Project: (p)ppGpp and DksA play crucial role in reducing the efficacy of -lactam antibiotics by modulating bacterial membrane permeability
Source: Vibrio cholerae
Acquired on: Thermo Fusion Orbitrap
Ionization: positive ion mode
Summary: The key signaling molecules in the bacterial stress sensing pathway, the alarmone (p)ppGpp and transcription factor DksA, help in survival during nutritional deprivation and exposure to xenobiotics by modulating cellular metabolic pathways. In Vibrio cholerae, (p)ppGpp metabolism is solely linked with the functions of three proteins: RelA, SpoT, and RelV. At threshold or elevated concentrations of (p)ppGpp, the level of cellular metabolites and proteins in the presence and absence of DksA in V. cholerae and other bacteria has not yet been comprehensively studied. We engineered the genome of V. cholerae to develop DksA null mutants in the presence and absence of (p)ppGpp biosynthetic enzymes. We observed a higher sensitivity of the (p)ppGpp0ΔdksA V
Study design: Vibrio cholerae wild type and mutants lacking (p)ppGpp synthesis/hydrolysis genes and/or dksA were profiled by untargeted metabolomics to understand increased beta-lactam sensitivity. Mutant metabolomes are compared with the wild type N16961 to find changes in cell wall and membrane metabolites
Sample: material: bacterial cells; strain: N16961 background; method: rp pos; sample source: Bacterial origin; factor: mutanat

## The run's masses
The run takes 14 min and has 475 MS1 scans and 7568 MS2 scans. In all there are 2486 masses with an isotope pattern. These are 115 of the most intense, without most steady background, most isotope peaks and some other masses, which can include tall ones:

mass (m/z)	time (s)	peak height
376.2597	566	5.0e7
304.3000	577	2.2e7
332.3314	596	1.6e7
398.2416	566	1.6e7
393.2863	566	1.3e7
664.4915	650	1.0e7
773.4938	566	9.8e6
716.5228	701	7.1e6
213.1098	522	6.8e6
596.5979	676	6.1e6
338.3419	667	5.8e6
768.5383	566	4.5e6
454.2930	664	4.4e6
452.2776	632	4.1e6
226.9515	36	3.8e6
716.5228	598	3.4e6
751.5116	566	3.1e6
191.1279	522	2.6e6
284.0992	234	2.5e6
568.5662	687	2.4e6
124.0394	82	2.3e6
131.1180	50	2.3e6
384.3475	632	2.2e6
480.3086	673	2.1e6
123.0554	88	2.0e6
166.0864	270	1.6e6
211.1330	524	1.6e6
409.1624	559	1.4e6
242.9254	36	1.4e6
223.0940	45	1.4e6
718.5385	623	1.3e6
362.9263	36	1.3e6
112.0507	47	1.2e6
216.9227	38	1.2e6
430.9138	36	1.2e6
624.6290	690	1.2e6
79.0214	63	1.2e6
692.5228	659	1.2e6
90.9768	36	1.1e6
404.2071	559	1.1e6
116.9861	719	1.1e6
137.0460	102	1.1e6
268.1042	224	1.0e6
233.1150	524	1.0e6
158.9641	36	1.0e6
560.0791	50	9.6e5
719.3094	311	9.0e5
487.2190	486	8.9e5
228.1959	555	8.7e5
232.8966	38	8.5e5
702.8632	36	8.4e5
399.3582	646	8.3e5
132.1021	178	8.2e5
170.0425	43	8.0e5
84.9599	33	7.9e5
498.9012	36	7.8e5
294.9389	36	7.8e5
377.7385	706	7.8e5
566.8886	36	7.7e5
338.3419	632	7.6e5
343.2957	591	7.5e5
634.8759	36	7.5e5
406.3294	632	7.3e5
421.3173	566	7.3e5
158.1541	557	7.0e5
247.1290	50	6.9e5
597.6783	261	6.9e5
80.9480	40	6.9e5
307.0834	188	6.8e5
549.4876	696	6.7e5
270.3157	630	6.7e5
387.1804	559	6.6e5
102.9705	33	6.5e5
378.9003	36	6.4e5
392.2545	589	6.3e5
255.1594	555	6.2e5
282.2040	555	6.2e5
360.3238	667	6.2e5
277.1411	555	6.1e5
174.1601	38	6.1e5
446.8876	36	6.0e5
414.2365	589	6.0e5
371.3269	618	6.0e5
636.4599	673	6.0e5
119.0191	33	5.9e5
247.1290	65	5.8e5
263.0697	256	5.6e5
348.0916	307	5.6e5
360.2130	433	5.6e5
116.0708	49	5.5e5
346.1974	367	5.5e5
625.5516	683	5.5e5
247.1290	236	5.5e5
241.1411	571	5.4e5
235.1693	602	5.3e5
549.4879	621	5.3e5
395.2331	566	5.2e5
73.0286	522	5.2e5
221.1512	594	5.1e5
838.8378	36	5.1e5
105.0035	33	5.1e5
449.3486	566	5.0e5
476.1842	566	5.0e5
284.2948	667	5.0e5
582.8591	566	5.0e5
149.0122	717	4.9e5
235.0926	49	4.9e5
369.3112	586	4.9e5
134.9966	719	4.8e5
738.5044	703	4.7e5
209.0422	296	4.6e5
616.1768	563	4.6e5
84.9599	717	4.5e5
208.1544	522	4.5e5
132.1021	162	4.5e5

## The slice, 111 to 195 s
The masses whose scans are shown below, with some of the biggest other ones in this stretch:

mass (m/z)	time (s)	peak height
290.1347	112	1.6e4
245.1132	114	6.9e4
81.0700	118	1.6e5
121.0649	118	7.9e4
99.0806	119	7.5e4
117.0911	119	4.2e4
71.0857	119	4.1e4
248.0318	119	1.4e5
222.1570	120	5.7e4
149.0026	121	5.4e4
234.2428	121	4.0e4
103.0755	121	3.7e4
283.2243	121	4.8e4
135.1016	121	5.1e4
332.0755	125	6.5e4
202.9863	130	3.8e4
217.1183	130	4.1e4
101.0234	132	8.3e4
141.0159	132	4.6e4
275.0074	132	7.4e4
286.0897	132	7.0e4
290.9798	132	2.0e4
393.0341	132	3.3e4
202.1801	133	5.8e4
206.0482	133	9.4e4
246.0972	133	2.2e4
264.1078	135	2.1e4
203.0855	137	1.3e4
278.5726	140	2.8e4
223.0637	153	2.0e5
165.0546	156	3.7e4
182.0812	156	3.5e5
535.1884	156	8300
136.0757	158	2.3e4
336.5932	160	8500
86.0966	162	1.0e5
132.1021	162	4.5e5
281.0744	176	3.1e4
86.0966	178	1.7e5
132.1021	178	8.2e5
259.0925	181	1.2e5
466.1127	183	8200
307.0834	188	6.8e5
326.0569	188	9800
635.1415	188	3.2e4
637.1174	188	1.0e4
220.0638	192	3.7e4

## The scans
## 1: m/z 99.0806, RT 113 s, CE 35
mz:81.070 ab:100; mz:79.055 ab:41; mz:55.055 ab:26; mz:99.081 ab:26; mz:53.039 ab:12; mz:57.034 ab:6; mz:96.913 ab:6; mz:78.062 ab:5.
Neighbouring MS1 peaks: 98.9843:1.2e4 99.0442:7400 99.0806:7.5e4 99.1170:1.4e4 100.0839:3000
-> Likely formula C6H10O ([M+H]+, ion C6H11O+).
Structure candidates for C6H10O [M+H]+, most likely first: 21% Cyclohexanone, O=C1CCCCC1; 8% 3-methylcyclopentanone, CC1CCC(=O)C1; 7% 4-hexen-3-one, CC=CC(=O)CC; 64% something else
Peaks: 53.039 C4H5+ loss of C2H6O; 55.055 C4H7+ loss of C2H4O; 57.034 C3H5O+ loss of C3H6; 81.070 C6H9+ loss of H2O; 99.081 precursor

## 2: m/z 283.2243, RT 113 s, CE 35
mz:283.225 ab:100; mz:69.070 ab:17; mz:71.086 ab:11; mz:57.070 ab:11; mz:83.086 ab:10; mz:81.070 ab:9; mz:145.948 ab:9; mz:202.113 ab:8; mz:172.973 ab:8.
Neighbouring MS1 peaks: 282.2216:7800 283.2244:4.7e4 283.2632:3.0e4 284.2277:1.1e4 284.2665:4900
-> Likely formula C15H32O3 ([M+Na]+, ion C15H32NaO3+). Another ion of the same compound would help confirm this.
Peaks: 57.070 C4H9+; 69.070 C5H9+; 71.086 C5H11+; 81.070 C6H9+; 83.086 C6H11+; 283.225 precursor

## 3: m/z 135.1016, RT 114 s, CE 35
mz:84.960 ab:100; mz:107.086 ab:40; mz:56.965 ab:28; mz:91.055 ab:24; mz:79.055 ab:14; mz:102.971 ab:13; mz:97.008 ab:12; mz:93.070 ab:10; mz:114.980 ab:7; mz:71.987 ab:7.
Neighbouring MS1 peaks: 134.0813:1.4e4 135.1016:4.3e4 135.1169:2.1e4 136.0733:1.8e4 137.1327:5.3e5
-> Best ion formula, uncertain: C6H15O3+. Some main peaks are unassigned, so the spectrum may be mixed. The spectrum may be mixed.

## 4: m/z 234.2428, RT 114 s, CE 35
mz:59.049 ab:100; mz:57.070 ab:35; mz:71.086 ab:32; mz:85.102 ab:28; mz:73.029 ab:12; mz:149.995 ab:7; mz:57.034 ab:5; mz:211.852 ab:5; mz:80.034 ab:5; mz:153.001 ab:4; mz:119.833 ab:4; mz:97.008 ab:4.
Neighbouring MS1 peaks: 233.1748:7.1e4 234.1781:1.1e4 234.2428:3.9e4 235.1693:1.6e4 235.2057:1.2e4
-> Likely formula C13H28O2 ([M+NH4]+, ion C13H32NO2+).
Peaks: 57.034 C3H5O+; 57.070 C4H9+; 59.049 C3H7O+; 71.086 C5H11+; 85.102 C6H13+

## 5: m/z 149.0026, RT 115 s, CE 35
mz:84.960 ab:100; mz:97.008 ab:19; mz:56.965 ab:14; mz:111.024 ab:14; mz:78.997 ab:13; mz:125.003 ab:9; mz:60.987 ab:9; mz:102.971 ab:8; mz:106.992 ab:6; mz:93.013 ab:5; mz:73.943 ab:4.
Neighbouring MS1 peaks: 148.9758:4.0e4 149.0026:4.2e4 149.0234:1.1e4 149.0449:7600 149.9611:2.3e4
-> Probably not a sample metabolite as such: calcium adduct ion, CaC5H5N2O+. The spectrum may be mixed.

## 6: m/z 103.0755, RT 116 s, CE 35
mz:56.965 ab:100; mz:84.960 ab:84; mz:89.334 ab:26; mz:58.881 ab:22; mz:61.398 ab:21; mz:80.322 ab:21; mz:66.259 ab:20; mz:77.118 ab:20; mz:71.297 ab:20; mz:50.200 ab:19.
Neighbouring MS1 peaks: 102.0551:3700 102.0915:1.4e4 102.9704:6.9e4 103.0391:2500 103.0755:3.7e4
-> Best ion formula, uncertain: C5H11O2+. This scan alone may not settle the call. Some main peaks are unassigned, so the spectrum may be mixed. The spectrum may be mixed.

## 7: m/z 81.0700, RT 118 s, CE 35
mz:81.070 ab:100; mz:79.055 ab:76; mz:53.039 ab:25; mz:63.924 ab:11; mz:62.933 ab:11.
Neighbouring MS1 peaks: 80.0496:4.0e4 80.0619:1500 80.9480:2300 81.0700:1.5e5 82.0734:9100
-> Ion formula C6H9+; adduct and structure open.

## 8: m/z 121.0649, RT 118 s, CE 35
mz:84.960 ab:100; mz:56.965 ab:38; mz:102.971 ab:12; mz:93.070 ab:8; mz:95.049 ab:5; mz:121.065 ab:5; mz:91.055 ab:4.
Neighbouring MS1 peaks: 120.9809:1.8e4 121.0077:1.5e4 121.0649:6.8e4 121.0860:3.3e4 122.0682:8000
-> Best ion formula, uncertain: C8H9O+. This spectrum alone may not be enough to confirm it. Some main peaks are unassigned, so the spectrum may be mixed. The spectrum may be mixed.

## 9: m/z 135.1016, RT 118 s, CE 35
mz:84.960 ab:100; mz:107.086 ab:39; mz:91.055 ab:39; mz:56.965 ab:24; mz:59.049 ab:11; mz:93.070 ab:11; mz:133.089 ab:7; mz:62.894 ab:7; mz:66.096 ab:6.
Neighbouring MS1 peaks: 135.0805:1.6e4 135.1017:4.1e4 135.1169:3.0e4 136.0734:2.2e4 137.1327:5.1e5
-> Best ion formula, uncertain: C6H15O3+. Some main peaks are unassigned, so the spectrum may be mixed. The spectrum may be mixed.

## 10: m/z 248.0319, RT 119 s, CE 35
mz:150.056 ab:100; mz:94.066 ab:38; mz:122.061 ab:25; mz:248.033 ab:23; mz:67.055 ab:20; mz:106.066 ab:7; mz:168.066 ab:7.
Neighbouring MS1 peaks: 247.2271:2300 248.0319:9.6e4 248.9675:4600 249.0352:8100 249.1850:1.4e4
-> [M+H]+, C8H10NO6P, Cc1ncc(COP(=O)(O)O)c(C=O)c1O, Pyridoxal 5'-phosphate [level 2].
Peaks: 67.055 C5H7+; 94.066 C6H8N+; 106.066 C7H8N+; 122.061 C7H8NO+; 150.056 C8H8NO2+ from *Cc1cnc(C)c(O)c1C=O; 168.066 C8H10NO3+ from *OCc1cnc(C)c(O)c1C=O; 248.033 precursor

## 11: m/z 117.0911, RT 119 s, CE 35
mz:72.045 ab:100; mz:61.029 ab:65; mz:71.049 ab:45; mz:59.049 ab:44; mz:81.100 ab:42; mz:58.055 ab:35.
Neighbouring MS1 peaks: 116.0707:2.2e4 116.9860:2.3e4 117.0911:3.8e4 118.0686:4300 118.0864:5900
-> Likely formula C6H12O2 ([M+H]+, ion C6H13O2+). Some main peaks are unassigned, so the spectrum may be mixed.

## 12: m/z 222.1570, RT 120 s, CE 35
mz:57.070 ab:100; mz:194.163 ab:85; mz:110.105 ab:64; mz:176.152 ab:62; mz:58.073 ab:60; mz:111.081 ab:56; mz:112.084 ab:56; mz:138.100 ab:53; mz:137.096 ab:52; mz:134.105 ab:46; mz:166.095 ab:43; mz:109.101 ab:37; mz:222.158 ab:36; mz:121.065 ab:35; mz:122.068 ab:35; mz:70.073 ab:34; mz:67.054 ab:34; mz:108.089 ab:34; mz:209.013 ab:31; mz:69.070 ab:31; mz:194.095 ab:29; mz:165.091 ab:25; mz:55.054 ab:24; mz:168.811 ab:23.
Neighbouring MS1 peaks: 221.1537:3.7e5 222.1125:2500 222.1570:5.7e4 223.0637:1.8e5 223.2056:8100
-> Ion formula C14H21O2+; adduct and structure open. What was isolated is the M+1 isotope of that ion.

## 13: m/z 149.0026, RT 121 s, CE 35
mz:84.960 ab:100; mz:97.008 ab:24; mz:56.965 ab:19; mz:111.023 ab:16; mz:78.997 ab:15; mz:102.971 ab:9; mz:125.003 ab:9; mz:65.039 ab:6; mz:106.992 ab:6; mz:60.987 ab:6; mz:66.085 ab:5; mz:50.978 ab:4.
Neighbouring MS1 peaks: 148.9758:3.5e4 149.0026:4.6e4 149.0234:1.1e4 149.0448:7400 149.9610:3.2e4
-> Probably not a sample metabolite as such: calcium adduct ion, CaC5H5N2O+. The spectrum may be mixed.

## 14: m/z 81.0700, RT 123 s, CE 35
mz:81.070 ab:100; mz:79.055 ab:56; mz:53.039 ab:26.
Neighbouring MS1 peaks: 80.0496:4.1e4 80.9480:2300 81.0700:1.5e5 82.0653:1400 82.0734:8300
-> Ion formula C6H9+; adduct and structure open.

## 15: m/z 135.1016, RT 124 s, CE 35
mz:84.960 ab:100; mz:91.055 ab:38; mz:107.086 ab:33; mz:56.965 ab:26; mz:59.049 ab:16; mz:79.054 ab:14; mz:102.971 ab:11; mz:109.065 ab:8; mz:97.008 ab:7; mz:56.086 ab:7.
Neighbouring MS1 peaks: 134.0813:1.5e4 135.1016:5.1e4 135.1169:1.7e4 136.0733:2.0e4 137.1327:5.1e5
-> Best ion formula, uncertain: C6H15O3+. Some main peaks are unassigned, so the spectrum may be mixed. The spectrum may be mixed.

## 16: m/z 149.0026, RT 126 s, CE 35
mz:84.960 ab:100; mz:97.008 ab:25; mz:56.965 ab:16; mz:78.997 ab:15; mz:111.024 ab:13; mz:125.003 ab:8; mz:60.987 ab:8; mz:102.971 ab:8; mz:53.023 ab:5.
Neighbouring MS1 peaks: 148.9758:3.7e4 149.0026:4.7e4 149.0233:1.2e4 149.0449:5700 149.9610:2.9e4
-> Probably not a sample metabolite as such: calcium adduct ion, CaC5H5N2O+. The spectrum may be mixed.

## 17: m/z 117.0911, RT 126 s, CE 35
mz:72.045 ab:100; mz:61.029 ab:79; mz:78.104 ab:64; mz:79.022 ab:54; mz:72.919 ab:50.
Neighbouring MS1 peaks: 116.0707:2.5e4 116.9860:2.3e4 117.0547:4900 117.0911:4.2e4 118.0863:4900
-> Likely formula C6H12O2 ([M+H]+, ion C6H13O2+). Some main peaks are unassigned, so the spectrum may be mixed.

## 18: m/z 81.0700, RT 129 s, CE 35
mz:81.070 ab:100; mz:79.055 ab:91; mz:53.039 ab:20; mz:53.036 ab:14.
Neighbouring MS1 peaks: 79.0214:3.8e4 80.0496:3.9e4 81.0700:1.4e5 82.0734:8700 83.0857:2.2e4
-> Ion formula C6H9+; adduct and structure open.

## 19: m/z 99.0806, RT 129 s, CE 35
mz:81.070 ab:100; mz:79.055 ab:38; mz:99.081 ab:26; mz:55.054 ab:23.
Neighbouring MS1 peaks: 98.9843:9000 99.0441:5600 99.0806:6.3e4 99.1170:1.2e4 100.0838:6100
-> Likely formula C6H10O ([M+H]+, ion C6H11O+).
Structure candidates for C6H10O [M+H]+, most likely first: 21% Cyclohexanone, O=C1CCCCC1; 8% 3-methylcyclopentanone, CC1CCC(=O)C1; 7% 4-hexen-3-one, CC=CC(=O)CC; 64% something else
Peaks: 55.054 C4H7+ loss of C2H4O; 81.070 C6H9+ loss of H2O; 99.081 precursor

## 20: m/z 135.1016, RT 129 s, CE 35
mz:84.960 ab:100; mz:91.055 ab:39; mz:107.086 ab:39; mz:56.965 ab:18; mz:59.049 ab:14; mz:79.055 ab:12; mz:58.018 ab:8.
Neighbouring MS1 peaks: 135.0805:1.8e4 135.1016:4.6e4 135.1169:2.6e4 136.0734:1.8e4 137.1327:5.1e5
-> Best ion formula, uncertain: C6H15O3+. Some main peaks are unassigned, so the spectrum may be mixed. The spectrum may be mixed.

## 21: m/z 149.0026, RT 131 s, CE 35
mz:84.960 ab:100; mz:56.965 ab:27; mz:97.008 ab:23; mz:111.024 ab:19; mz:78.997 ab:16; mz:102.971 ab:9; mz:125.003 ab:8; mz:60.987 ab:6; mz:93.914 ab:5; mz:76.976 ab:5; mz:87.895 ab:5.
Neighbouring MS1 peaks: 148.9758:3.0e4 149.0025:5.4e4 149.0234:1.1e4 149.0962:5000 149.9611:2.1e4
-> Probably not a sample metabolite as such: calcium adduct ion, CaC5H5N2O+. The spectrum may be mixed.

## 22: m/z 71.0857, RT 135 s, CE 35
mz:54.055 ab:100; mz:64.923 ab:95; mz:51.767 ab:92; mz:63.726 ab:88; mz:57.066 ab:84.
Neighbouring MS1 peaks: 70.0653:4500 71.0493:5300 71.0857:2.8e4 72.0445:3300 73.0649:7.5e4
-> Best ion formula, uncertain: C5H11+. Some main peaks are unassigned, so the spectrum may be mixed.

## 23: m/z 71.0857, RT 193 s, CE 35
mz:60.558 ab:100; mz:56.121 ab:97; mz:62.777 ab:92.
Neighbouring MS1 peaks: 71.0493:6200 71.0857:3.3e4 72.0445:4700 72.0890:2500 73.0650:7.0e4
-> Best ion formula, uncertain: C5H11+. Possibly formed in the source. Some main peaks are unassigned, so the spectrum may be mixed.

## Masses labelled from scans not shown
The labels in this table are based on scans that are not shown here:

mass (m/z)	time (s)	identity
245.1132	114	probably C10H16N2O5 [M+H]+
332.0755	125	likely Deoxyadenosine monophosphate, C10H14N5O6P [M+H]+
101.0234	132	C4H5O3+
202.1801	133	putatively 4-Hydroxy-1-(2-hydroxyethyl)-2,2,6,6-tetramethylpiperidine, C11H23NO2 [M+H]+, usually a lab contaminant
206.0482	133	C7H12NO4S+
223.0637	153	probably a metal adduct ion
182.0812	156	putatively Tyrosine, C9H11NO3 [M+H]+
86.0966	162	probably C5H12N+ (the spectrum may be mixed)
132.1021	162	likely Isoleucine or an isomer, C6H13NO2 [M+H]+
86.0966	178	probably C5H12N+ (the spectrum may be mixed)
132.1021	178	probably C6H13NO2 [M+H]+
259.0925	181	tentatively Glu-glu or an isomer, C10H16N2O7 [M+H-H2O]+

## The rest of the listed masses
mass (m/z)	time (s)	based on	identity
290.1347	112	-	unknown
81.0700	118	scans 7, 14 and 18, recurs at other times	probably C6H9+ (perhaps background, or a peak's tail)
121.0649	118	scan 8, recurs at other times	tentatively C8H9O+ (the spectrum may be mixed) (perhaps background, or a peak's tail)
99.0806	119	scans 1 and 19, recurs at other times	probably C6H10O [M+H]+ (perhaps background, or a peak's tail)
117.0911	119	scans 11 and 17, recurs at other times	probably C6H12O2 [M+H]+ (the spectrum may be mixed) (perhaps background, or a peak's tail)
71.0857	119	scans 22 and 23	tentatively C5H11+ (the spectrum may be mixed)
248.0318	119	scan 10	putatively Pyridoxal 5'-phosphate, C8H10NO6P [M+H]+
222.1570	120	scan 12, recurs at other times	perhaps an isotope peak of C14H21O2+ (perhaps background, or a peak's tail)
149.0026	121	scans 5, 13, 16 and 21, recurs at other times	probably a calcium adduct ion (perhaps background, or a peak's tail)
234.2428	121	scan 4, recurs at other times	probably C13H28O2 [M+NH4]+ (perhaps background, or a peak's tail)
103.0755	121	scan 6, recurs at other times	tentatively C5H11O2+ (the spectrum may be mixed) (perhaps background, or a peak's tail)
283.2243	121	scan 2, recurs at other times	probably C15H32O3 [M+Na]+ (perhaps background, or a peak's tail)
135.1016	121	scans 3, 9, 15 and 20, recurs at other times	tentatively C6H15O3+ (the spectrum may be mixed) (perhaps background, or a peak's tail)
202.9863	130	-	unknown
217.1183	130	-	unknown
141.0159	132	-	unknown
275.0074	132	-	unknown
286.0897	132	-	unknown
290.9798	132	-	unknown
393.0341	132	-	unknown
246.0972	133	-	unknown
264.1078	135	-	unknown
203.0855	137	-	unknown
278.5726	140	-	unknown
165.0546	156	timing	probably [M+H-NH3]+ of the molecule that gives 182.0812 (putatively Tyrosine)
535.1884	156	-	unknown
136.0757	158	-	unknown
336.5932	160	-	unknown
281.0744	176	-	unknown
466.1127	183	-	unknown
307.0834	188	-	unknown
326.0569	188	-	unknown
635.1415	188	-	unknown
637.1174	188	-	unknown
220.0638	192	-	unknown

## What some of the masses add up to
- At 156 s, 2 masses probably come from one molecule, putatively Tyrosine (C9H11NO3): 182.0812 [M+H]+ and 165.0546 [M+H-NH3]+.